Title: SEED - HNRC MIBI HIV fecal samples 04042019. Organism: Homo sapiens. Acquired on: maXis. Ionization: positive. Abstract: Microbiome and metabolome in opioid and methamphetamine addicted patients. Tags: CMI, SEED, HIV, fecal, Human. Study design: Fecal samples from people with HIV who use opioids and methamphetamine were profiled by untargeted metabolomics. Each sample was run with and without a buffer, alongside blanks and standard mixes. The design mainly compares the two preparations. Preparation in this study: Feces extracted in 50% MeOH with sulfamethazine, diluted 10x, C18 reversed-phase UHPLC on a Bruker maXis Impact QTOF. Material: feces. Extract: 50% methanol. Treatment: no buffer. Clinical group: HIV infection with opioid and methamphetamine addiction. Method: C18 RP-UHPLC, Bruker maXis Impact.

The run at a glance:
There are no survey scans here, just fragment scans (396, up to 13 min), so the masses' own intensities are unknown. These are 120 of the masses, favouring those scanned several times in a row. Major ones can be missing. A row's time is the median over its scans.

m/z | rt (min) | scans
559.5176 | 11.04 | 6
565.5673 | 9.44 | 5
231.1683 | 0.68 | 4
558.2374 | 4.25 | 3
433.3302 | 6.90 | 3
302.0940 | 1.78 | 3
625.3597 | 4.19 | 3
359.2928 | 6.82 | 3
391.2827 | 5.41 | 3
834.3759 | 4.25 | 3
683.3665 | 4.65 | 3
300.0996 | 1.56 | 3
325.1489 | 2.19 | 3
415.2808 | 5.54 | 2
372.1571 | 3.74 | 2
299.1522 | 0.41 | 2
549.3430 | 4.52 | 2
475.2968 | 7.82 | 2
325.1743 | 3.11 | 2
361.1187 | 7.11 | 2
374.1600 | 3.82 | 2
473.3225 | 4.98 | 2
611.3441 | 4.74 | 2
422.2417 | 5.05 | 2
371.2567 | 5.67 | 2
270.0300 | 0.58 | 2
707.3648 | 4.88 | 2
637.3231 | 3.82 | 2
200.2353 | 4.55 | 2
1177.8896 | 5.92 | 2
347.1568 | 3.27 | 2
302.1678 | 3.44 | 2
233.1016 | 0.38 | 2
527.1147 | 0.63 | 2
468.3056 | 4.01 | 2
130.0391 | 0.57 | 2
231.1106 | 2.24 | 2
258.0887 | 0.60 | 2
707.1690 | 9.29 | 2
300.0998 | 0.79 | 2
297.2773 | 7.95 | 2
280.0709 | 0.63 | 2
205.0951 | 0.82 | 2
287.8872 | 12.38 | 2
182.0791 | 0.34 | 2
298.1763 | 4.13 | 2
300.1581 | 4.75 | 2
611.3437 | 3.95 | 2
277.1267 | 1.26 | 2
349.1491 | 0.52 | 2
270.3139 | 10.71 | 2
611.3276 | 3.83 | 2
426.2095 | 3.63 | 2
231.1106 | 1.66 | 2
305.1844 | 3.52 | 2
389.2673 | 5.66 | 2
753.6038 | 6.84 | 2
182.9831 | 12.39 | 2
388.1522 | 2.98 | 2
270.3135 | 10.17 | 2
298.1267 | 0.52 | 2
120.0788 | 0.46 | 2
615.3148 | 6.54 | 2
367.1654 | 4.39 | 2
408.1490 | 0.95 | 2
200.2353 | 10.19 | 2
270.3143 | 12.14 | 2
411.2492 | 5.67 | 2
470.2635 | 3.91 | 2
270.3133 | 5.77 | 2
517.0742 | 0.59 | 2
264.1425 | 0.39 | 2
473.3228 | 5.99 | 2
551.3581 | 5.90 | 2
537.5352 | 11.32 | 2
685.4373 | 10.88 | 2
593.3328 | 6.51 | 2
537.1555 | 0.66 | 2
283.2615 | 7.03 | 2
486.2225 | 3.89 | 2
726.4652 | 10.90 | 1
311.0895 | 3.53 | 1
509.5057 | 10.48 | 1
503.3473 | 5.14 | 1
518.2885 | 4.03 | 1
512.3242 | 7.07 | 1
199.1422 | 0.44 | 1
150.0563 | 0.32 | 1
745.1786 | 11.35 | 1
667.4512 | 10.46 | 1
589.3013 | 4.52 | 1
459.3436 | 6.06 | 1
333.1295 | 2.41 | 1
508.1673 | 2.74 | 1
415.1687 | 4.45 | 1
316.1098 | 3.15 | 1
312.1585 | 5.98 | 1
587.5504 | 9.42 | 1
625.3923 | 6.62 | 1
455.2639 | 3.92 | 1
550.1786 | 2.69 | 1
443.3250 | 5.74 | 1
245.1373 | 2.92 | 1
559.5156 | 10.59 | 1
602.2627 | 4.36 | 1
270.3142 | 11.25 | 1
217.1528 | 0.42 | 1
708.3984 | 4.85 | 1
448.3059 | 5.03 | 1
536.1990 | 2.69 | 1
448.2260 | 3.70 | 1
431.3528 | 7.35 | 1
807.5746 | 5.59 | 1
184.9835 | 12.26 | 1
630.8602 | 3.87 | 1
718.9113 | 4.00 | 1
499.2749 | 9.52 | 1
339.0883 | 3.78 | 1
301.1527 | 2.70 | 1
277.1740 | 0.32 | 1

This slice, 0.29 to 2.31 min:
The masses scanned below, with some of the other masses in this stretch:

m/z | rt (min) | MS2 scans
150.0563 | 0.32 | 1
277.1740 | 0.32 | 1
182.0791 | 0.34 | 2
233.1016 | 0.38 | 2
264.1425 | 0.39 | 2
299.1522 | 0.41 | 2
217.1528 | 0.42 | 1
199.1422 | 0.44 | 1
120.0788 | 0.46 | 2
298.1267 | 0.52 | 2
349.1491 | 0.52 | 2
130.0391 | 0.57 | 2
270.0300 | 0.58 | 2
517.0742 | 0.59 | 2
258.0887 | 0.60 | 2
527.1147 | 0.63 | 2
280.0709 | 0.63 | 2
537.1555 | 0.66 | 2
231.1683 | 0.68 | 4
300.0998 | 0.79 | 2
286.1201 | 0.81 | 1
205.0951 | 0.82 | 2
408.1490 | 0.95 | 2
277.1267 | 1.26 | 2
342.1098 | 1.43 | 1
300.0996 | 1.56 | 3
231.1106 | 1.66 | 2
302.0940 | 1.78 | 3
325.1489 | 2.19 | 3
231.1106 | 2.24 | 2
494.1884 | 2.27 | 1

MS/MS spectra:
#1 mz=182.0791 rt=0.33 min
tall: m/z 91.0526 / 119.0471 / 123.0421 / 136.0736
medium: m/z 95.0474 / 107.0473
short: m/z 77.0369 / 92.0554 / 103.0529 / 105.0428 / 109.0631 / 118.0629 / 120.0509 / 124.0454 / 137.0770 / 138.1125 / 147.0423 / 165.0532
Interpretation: Tyrosine, NC(Cc1ccc(O)cc1)C(=O)O; C9H11NO3, [M+H]+. No standard was run. (p = 0.90). Likely class: Carboxylic acids and derivatives.
Ranked candidates for C9H11NO3 [M+H]+: Tyrosine, NC(Cc1ccc(O)cc1)C(=O)O, p=90%; other, p=10%
Assigned peaks: m/z 91.0526 C7H7+ benzyl/tropylium; m/z 95.0474 C6H7O+ (loss of C3H5NO2); m/z 107.0473 C7H7O+ hydroxybenzyl; m/z 118.0629 C8H8N+ (loss of CH2O2 + H2O); m/z 119.0471 C8H7O+ (loss of CH5NO2); m/z 123.0421 C7H7O2+ (loss of C2H5NO); m/z 136.0736 C8H10NO+ tyrosine immonium; m/z 147.0423 C9H7O2+ (loss of H2O + NH3)

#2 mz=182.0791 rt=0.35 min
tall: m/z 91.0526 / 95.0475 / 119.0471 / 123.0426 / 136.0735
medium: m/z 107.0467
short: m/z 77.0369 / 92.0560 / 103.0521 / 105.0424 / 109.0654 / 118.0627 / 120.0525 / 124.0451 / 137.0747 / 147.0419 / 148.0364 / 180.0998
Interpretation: [M+H]+ of C9H11NO3, probably Tyrosine, NC(Cc1ccc(O)cc1)C(=O)O. (p = 0.89). Likely class: Carboxylic acids and derivatives.
Ranked candidates for C9H11NO3 [M+H]+: Tyrosine, NC(Cc1ccc(O)cc1)C(=O)O, p=89%; other, p=11%
Assigned peaks: m/z 77.0369 C6H5+ phenyl; m/z 91.0526 C7H7+ benzyl/tropylium; m/z 95.0475 C6H7O+ (loss of C3H5NO2); m/z 103.0521 C8H7+ (loss of CH5NO3); m/z 118.0627 C8H8N+ (loss of CH2O2 + H2O); m/z 119.0471 C8H7O+ (loss of CH5NO2); m/z 123.0426 C7H7O2+ (loss of C2H5NO); m/z 136.0735 C8H10NO+ tyrosine immonium; m/z 147.0419 C9H7O2+ (loss of H2O + NH3)

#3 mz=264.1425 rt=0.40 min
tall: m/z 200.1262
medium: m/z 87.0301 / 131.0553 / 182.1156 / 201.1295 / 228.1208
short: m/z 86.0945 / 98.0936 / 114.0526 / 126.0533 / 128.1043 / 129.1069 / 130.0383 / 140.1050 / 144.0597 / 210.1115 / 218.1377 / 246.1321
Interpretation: Likely formula C11H21NO6 ([M+H]+, ion C11H22NO6+). (p = 0.97). Likely class: Carboxylic acids and derivatives.
Ranked candidates for C11H21NO6 [M+H]+: CC(C)CC(NCC(=O)C(O)C(O)CO)C(=O)O, p=19%; CC(C)CC(NCC1(O)OCC(O)C1O)C(=O)O (in silico), p=16%; other, p=65%
Assigned peaks: m/z 86.0945 C5H12N+; m/z 114.0526 C5H8NO2+; m/z 126.0533 C6H8NO2+; m/z 140.1050 C8H14NO+; m/z 182.1156 C10H16NO2+; m/z 200.1262 C10H18NO3+ (loss of CH2O2 + H2O); m/z 228.1208 C11H18NO4+ (loss of 2 H2O); m/z 246.1321 C11H20NO5+ (loss of H2O)

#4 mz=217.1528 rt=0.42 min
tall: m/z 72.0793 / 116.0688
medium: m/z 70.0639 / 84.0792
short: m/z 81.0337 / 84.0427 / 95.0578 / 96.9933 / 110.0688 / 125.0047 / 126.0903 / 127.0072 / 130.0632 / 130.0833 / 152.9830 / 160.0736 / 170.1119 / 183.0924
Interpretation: Likely formula C10H20N2O3 ([M+H]+, ion C10H21N2O3+). (p = 0.94). Likely class: Carboxylic acids and derivatives.
Ranked candidates for C10H20N2O3 [M+H]+: Valylvaline, CC(C)C(N)C(=O)NC(C(=O)O)C(C)C, p=16%; other, p=84%
Assigned peaks: m/z 70.0639 C4H8N+; m/z 72.0793 C4H10N+; m/z 84.0792 C5H10N+; m/z 116.0688 C5H10NO2+; m/z 126.0903 C7H12NO+ (loss of C3H9NO2)

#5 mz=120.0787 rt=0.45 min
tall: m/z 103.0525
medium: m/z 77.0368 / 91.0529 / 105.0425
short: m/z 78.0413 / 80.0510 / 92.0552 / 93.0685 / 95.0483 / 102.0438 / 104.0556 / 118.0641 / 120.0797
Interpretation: Precursor loses NH3 to 103.0525. Fragments with one fitting formula: 103.0525 C8H7+, 91.0529 C7H7+. Formula: undetermined. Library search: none.

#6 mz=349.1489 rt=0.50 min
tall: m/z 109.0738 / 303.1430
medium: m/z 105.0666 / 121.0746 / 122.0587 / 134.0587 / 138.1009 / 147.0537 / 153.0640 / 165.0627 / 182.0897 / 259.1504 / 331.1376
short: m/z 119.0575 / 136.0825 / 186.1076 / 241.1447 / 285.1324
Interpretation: Likely formula C16H20N4O5 ([M+H]+, ion C16H21N4O5+). (p = 0.84).
Assigned peaks: m/z 109.0738 C6H9N2+; m/z 121.0746 C7H9N2+; m/z 122.0587 C7H8NO+; m/z 134.0587 C8H8NO+; m/z 138.1009 C7H12N3+; m/z 147.0537 C8H7N2O+; m/z 153.0640 C7H9N2O2+; m/z 182.0897 C8H12N3O2+; m/z 285.1324 C15H17N4O2+ (loss of CH2O2 + H2O); m/z 303.1430 C15H19N4O3+ (loss of CH2O2); m/z 331.1376 C16H19N4O4+ (loss of H2O)

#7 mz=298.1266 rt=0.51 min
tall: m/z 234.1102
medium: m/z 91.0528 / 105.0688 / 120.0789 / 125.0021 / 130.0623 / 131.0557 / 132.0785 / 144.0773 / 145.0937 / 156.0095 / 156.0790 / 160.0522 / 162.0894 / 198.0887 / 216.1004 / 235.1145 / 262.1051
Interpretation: Likely formula C14H19NO6 ([M+H]+, ion C14H20NO6+). (p = 0.97). Likely class: Carboxylic acids and derivatives.
Ranked candidates for C14H19NO6 [M+H]+: O=C(O)C(Cc1ccccc1)NCC1(O)OCC(O)C1O, p=28%; O=CC(NC(Cc1ccccc1)C(=O)O)C(O)C(O)CO (in silico), p=5%; O=C(O)C(Cc1ccccc1)N=CC(O)C(O)C(O)CO (in silico), p=3%; other, p=64%
Assigned peaks: m/z 91.0528 C7H7+; m/z 105.0688 C8H9+; m/z 120.0789 C8H10N+; m/z 132.0785 C9H10N+; m/z 156.0790 C11H10N+; m/z 162.0894 C10H12NO+; m/z 198.0887 C13H12NO+; m/z 216.1004 C13H14NO2+; m/z 234.1102 C13H16NO3+ (loss of CH2O2 + H2O); m/z 262.1051 C14H16NO4+ (loss of 2 H2O)

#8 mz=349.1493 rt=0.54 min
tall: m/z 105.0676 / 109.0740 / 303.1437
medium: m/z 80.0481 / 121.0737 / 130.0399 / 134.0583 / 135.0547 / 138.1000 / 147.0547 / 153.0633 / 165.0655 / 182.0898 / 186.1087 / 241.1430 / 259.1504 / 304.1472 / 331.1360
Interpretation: Likely formula C16H20N4O5 ([M+H]+, ion C16H21N4O5+). (p = 0.82).
Assigned peaks: m/z 80.0481 C5H6N+; m/z 105.0676 C8H9+; m/z 109.0740 C6H9N2+; m/z 121.0737 C7H9N2+; m/z 130.0399 C9H6O+•; m/z 134.0583 C8H8NO+; m/z 135.0547 C7H7N2O+; m/z 138.1000 C7H12N3+; m/z 153.0633 C7H9N2O2+; m/z 182.0898 C8H12N3O2+; m/z 241.1430 C14H17N4+; m/z 331.1360 C16H19N4O4+ (loss of H2O)

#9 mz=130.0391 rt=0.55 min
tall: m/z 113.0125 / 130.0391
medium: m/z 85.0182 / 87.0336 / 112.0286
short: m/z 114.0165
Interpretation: Precursor loses NH3 to 113.0125, H2O to 112.0286, HNCO to 87.0336, CH3NO to 85.0182. Tentative formulas, best first: C7H4N3+, score 0.15. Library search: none.

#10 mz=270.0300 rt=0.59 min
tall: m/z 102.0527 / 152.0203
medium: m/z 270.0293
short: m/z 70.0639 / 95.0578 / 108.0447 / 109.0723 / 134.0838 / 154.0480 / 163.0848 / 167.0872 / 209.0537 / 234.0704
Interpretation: [M+Na]+ of C8H10FN3O3S, probably Emtricitabine, Nc1nc(=O)n(C2CSC(CO)O2)cc1F. (p = 0.81). Likely class: Nucleoside and nucleotide analogues.
Ranked candidates for C8H10FN3O3S [M+Na]+: Emtricitabine, Nc1nc(=O)n(C2CSC(CO)O2)cc1F, p=81%; other, p=19%
Assigned peaks: m/z 70.0639 C4H8N+; m/z 95.0578 C3H8N2Na+; m/z 102.0527 C4H8NO2+; m/z 108.0447 C3H7FNO2+; m/z 154.0480 C7H8NO3+; m/z 270.0293 C8H10FN3NaO3S+ (precursor)

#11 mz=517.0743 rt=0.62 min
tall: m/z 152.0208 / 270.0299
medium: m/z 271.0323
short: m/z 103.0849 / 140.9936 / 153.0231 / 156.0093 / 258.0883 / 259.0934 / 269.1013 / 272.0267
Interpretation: Appears at about the same time as scan 10, and together they fit one molecule, C8H10FN3O3S, as [M+Na]+ there and [2M+Na]+ here. That would make the ion C16H20F2N6NaO6S2+.

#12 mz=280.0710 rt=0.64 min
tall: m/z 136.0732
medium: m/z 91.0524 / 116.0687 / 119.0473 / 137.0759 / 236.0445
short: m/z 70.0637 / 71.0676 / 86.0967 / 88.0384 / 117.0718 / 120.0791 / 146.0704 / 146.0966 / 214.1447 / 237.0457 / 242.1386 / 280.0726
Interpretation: Likely formula C10H15N3O3S ([M+Na]+, ion C10H15N3NaO3S+). (p = 0.84). Likely class: Benzene and substituted derivatives. Another ion of the same compound would help confirm this.
Assigned peaks: m/z 70.0637 C4H8N+; m/z 91.0524 C7H7+; m/z 116.0687 C5H10NO2+; m/z 119.0473 C8H7O+; m/z 120.0791 C8H10N+; m/z 136.0732 C8H10NO+; m/z 280.0726 C10H15N3NaO3S+ (precursor)

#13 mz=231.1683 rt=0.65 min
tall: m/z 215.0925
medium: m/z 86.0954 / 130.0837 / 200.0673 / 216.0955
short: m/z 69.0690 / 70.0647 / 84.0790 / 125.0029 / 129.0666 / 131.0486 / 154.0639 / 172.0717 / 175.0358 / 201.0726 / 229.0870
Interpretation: The ion is C11H23N2O3+. This scan alone may not settle the call. Much of the strong signal is not assigned to this ion.

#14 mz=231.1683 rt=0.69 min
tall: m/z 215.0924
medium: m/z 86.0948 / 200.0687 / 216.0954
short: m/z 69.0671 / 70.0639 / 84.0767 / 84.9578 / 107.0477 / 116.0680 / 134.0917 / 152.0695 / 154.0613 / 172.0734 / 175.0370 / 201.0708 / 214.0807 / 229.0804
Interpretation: The ion is C11H23N2O3+. This scan alone may not settle the call. Much of the strong signal is not assigned to this ion.

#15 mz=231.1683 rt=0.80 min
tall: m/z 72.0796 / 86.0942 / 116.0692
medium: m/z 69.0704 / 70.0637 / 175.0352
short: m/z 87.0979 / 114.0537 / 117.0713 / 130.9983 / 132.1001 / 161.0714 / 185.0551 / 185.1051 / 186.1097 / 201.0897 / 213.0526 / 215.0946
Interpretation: Likely formula C11H22N2O3 ([M+H]+, ion C11H23N2O3+). (p = 0.75). Likely class: Carboxylic acids and derivatives. This scan alone may not settle the call.
Assigned peaks: m/z 70.0637 C4H8N+; m/z 72.0796 C4H10N+; m/z 114.0537 C5H8NO2+; m/z 116.0692 C5H10NO2+; m/z 132.1001 C6H14NO2+ (loss of C5H9NO); m/z 186.1097 C9H16NO3+ (loss of C2H7N)

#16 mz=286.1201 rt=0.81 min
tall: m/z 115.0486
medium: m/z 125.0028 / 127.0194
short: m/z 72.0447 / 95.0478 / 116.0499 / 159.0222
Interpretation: Tentative composition C12H20N3O3S+. (p = 0.52).
Assigned peaks: m/z 95.0478 C6H7O+; m/z 115.0486 C4H7N2O2+; m/z 125.0028 C4H3N3S+•; m/z 127.0194 C6H7OS+

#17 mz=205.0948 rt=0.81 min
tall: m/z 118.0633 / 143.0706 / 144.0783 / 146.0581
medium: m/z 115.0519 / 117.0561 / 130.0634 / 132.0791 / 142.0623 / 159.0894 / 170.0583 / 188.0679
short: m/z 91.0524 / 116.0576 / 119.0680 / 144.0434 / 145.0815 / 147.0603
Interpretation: [M+H]+ of C11H12N2O2, probably Tryptophan, NC(Cc1c[nH]c2ccccc12)C(=O)O. (p = 0.72). Likely class: Indoles and derivatives.
Ranked candidates for C11H12N2O2 [M+H]+: Tryptophan, NC(Cc1c[nH]c2ccccc12)C(=O)O, p=72%; other, p=28%
Assigned peaks: m/z 91.0524 C7H7+; m/z 115.0519 C9H7+ (loss of C2H6N2O2); m/z 117.0561 C8H7N+•; m/z 118.0633 C8H8N+ (loss of C3H5NO2); m/z 130.0634 C9H8N+ indolylmethyl (quinolinium); m/z 132.0791 C9H10N+ (loss of C2H3NO2); m/z 143.0706 C10H9N+•; m/z 144.0783 C10H10N+ (loss of CH3NO2); m/z 146.0581 C9H8NO+ (loss of C2H5NO); m/z 159.0894 C10H11N2+ tryptophan immonium; m/z 170.0583 C11H8NO+ (loss of H2O + NH3); m/z 188.0679 C11H10NO2+ (loss of NH3)

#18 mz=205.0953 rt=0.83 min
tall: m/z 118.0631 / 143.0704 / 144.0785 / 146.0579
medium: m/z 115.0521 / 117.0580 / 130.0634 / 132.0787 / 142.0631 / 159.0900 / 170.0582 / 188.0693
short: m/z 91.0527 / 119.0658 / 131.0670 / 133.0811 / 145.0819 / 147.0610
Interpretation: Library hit: Tryptophan; C11H12N2O2; [M+H]+; NC(Cc1c[nH]c2ccccc12)C(=O)O. (Indoles and derivatives).
Assigned peaks: m/z 91.0527 C7H7+; m/z 115.0521 C9H7+ (loss of C2H6N2O2); m/z 118.0631 C8H8N+ (loss of C3H5NO2); m/z 130.0634 C9H8N+ indolylmethyl (quinolinium); m/z 132.0787 C9H10N+ (loss of C2H3NO2); m/z 142.0631 C10H8N+ (loss of CH5NO2); m/z 143.0704 C10H9N+•; m/z 144.0785 C10H10N+ (loss of CH3NO2); m/z 146.0579 C9H8NO+ (loss of C2H5NO); m/z 159.0900 C10H11N2+ tryptophan immonium; m/z 170.0582 C11H8NO+ (loss of H2O + NH3); m/z 188.0693 C11H10NO2+ (loss of NH3)

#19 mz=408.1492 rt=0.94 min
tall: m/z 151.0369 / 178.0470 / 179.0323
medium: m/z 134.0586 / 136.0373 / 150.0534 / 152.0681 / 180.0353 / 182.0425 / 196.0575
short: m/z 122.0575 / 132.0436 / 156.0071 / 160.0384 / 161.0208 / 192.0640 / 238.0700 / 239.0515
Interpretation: Likely formula C16H25NO11 ([M+H]+, ion C16H26NO11+). (p = 0.85). Likely class: Organooxygen compounds.
Ranked candidates for C16H25NO11 [M+H]+: COC1(C(=O)O)CC(O)C(NC(C)=O)C(C(OC(C)=O)C(O)COC(C)=O)O1 (in silico), p=7%; COC1(C(=O)O)CC(OC(C)=O)C(NC(C)=O)C(C(O)C(O)COC(C)=O)O1, p=3%; other, p=90%
Assigned peaks: m/z 132.0436 C8H6NO+; m/z 134.0586 C8H8NO+; m/z 136.0373 C7H6NO2+; m/z 150.0534 C8H8NO2+; m/z 151.0369 C8H7O3+; m/z 152.0681 C8H10NO2+; m/z 160.0384 C9H6NO2+; m/z 161.0208 C9H5O3+; m/z 178.0470 C9H8NO3+; m/z 179.0323 C9H7O4+; m/z 182.0425 C8H8NO4+; m/z 192.0640 C10H10NO3+; m/z 196.0575 C9H10NO4+

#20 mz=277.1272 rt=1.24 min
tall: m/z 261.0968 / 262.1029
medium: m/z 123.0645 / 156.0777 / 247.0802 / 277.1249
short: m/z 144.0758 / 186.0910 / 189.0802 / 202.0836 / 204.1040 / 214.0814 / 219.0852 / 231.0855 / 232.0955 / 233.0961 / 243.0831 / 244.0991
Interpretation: Likely formula C13H16N4O3 ([M+H]+, ion C13H17N4O3+). (p = 0.95). Likely class: Phenols.
Ranked candidates for C13H16N4O3 [M+H]+: 4-Desmethyltrimethoprim, COc1cc(Cc2cnc(N)nc2N)cc(OC)c1O, p=27%; 3-Desmethyltrimethoprim, COc1cc(Cc2cnc(N)nc2N)cc(O)c1OC, p=10%; 5-[(2,6-diaminopyrimidin-4-yl)methyl]-2,3-dimethoxyphenol, COc1cc(Cc2cc(=N)[nH]c(=N)[nH]2)cc(O)c1OC (in silico), p=3%; other, p=60%
Assigned peaks: m/z 123.0645 C5H7N4+; m/z 144.0758 C5H10N3O2+; m/z 202.0836 C12H12NO2+ (loss of CH5N3O); m/z 219.0852 C10H11N4O2+ (loss of C3H6O); m/z 231.0855 C11H11N4O2+ (loss of C2H6O); m/z 247.0802 C11H11N4O3+ (loss of C2H6); m/z 261.0968 C12H13N4O3+ (loss of CH4); m/z 262.1029 C12H14N4O3+•; m/z 277.1249 C13H17N4O3+ (precursor)

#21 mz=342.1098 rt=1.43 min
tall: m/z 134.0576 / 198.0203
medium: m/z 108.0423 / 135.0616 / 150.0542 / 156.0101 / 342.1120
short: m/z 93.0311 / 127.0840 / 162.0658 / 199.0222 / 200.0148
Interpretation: Likely formula C14H19N3O5S ([M+H]+, ion C14H20N3O5S+). (p = 0.85).
Assigned peaks: m/z 108.0423 C6H6NO+; m/z 134.0576 C8H8NO+; m/z 150.0542 C8H8NO2+; m/z 156.0101 C6H6NO2S+; m/z 198.0203 C8H8NO3S+; m/z 200.0148 C11H6NOS+

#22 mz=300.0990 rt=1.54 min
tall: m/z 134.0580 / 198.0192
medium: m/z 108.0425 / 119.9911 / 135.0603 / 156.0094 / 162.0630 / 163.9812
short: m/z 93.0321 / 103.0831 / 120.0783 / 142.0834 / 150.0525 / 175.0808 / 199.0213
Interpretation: Likely formula C12H17N3O4S ([M+H]+, ion C12H18N3O4S+). (p = 0.88). Likely class: Benzene and substituted derivatives.
Assigned peaks: m/z 93.0321 C6H5O+; m/z 108.0425 C6H6NO+; m/z 120.0783 C8H10N+; m/z 134.0580 C8H8NO+; m/z 150.0525 C8H8NO2+; m/z 156.0094 C6H6NO2S+; m/z 198.0192 C8H8NO3S+

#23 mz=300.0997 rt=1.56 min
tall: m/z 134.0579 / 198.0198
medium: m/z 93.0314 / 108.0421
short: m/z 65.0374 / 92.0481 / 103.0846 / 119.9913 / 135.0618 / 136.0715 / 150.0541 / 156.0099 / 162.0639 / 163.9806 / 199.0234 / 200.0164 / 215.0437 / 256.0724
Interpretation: Likely formula C12H17N3O4S ([M+H]+, ion C12H18N3O4S+). (p = 0.84). Likely class: Benzene and substituted derivatives.
Assigned peaks: m/z 65.0374 C5H5+; m/z 103.0846 C4H11N2O+; m/z 108.0421 C6H6NO+; m/z 134.0579 C8H8NO+; m/z 150.0541 C8H8NO2+; m/z 156.0099 C6H6NO2S+; m/z 162.0639 C8H8N3O+; m/z 198.0198 C8H8NO3S+

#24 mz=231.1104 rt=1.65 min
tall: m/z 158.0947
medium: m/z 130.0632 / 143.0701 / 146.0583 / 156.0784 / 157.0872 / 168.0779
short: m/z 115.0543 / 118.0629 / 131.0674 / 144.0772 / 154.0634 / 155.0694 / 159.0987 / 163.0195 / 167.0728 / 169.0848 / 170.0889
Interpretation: [M+H]+ of C13H14N2O2, probably Tetrahydroharman-3-carboxylic acid, CC1NC(C(=O)O)Cc2c1[nH]c1ccccc21. (p = 0.73). Likely class: Harmala alkaloids.
Ranked candidates for C13H14N2O2 [M+H]+: Tetrahydroharman-3-carboxylic acid, CC1NC(C(=O)O)Cc2c1[nH]c1ccccc21, p=73%; CC1c2c([nH]c3ccccc23)CNC1C(=O)O, p=4%; other, p=23%
Assigned peaks: m/z 118.0629 C8H8N+; m/z 130.0632 C9H8N+ indolylmethyl (quinolinium); m/z 146.0583 C9H8NO+ (loss of C4H7NO); m/z 154.0634 C11H8N+ (loss of C2H7NO2); m/z 156.0784 C11H10N+ (loss of C2H5NO2); m/z 157.0872 C11H11N+•; m/z 158.0947 C11H12N+ (loss of C2H3NO2); m/z 168.0779 C12H10N+ (loss of CH5NO2)

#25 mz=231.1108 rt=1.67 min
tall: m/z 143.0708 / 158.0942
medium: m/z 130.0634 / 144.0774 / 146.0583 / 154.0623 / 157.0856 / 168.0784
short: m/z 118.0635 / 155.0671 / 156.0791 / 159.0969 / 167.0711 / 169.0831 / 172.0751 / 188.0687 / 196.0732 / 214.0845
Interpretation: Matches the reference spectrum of Tetrahydroharman-3-carboxylic acid. Formula C13H14N2O2, ion [M+H]+, structure CC1NC(C(=O)O)Cc2c1[nH]c1ccccc21. Belongs to Alkaloids and derivatives / Harmala alkaloids.
Assigned peaks: m/z 118.0635 C8H8N+; m/z 130.0634 C9H8N+ indolylmethyl (quinolinium); m/z 143.0708 C10H9N+•; m/z 146.0583 C9H8NO+ (loss of C4H7NO); m/z 154.0623 C11H8N+ (loss of C2H7NO2); m/z 156.0791 C11H10N+ (loss of C2H5NO2); m/z 158.0942 C11H12N+ (loss of C2H3NO2); m/z 168.0784 C12H10N+ (loss of CH5NO2); m/z 188.0687 C11H10NO2+ (loss of C2H5N); m/z 196.0732 C13H10NO+ (loss of H2O + NH3); m/z 214.0845 C13H12NO2+ (loss of NH3)

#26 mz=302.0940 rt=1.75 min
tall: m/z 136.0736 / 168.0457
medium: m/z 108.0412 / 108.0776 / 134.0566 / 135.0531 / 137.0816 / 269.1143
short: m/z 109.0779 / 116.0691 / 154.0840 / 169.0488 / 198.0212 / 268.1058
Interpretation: [M+H]+ of C15H15N3O2S; best candidate, uncertain: Cc1c[nH]c(CSc2nc3ccc(O)cc3[nH]2)c(C)c1=O. (p = 0.56). Likely class: Benzimidazoles.
Ranked candidates for C15H15N3O2S [M+H]+: Cc1c[nH]c(CSc2nc3ccc(O)cc3[nH]2)c(C)c1=O, p=56%; COc1ccnc(CSc2nc3c(O)cccc3[nH]2)c1C (in silico), p=4%; other, p=40%
Assigned peaks: m/z 116.0691 C5H10NO2+; m/z 135.0531 C7H7N2O+; m/z 136.0736 C8H10NO+; m/z 137.0816 C8H11NO+•; m/z 154.0840 C8H12NO2+; m/z 168.0457 C8H10NOS+; m/z 268.1058 C15H14N3O2+ (loss of H2S); m/z 269.1143 C15H15N3O2+•

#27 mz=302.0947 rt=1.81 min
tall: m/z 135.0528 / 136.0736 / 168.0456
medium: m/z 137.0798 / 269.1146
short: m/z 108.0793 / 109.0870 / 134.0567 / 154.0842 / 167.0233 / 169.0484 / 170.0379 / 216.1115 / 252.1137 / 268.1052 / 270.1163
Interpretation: [M+H]+ of C15H15N3O2S; best candidate, uncertain: Cc1c[nH]c(CSc2nc3ccc(O)cc3[nH]2)c(C)c1=O. (p = 0.57). Likely class: Benzimidazoles.
Ranked candidates for C15H15N3O2S [M+H]+: Cc1c[nH]c(CSc2nc3ccc(O)cc3[nH]2)c(C)c1=O, p=57%; COc1ccnc(CSc2nc3c(O)cccc3[nH]2)c1C (in silico), p=4%; other, p=39%
Assigned peaks: m/z 108.0793 C7H10N+; m/z 135.0528 C7H7N2O+; m/z 136.0736 C8H10NO+; m/z 154.0842 C8H12NO2+; m/z 168.0456 C8H10NOS+

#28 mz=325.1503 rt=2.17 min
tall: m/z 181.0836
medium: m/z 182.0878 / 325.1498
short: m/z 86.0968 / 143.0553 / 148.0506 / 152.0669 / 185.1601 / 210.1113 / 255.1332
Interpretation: Likely formula C14H20N4O5 ([M+H]+, ion C14H21N4O5+). (p = 0.72).
Assigned peaks: m/z 143.0553 C4H7N4O2+; m/z 181.0836 C10H13O3+; m/z 210.1113 C11H16NO3+; m/z 325.1498 C14H21N4O5+ (precursor)

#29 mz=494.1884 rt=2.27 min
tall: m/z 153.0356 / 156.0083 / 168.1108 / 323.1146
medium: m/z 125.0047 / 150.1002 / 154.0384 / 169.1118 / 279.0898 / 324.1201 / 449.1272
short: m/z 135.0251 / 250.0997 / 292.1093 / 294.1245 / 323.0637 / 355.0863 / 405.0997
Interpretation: Precursor loses C2H7N to 449.1272. Fragments with one fitting formula: 150.1002 C8H12N3+. Formula: undetermined. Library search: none.

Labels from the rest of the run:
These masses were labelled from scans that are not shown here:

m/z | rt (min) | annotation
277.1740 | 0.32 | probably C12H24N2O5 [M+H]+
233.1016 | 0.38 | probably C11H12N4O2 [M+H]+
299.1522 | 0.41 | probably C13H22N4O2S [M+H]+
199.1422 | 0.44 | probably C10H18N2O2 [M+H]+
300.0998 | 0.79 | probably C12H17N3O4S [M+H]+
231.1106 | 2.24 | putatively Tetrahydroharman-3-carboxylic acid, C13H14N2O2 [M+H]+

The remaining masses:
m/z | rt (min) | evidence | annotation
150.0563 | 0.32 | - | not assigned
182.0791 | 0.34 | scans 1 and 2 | Tyrosine, C9H11NO3 [M+H]+
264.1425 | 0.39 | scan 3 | probably C11H21NO6 [M+H]+
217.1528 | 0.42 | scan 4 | probably C10H20N2O3 [M+H]+
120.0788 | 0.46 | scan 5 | not assigned
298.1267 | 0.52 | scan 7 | probably C14H19NO6 [M+H]+
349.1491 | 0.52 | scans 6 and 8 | probably C16H20N4O5 [M+H]+
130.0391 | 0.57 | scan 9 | not assigned
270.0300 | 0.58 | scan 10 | likely Emtricitabine, C8H10FN3O3S [M+Na]+
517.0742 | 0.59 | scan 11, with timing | probably [2M+Na]+ of the molecule that gives 270.0300 (likely Emtricitabine)
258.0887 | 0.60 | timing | probably [M+H]+ of the molecule that gives 280.0709 (C10H15N3O3S)
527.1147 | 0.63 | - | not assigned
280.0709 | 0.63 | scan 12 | probably C10H15N3O3S [M+Na]+
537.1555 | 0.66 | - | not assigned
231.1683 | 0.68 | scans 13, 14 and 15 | probably C11H22N2O3 [M+H]+
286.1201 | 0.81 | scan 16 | tentatively C12H20N3O3S+
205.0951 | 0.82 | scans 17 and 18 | likely Tryptophan, C11H12N2O2 [M+H]+
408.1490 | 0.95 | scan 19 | probably C16H25NO11 [M+H]+
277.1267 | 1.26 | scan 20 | probably C13H16N4O3 [M+H]+
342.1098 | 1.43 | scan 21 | probably C14H19N3O5S [M+H]+
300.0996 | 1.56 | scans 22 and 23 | probably C12H17N3O4S [M+H]+
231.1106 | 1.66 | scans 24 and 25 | likely Tetrahydroharman-3-carboxylic acid, C13H14N2O2 [M+H]+
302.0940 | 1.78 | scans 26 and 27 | tentatively Cc1c[nH]c(CSc2nc3ccc(O)cc3[nH]2)c(C)c1=O, C15H15N3O2S [M+H]+
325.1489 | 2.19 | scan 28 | probably C14H20N4O5 [M+H]+
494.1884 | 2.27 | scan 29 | not assigned

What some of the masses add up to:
- At 0.58 min, 2 masses probably come from one molecule, likely Emtricitabine (C8H10FN3O3S): 270.0300 [M+Na]+ and 517.0742 [2M+Na]+.
- At 0.63 min, 2 masses probably come from one molecule, C10H15N3O3S: 280.0709 [M+Na]+ and 258.0887 [M+H]+.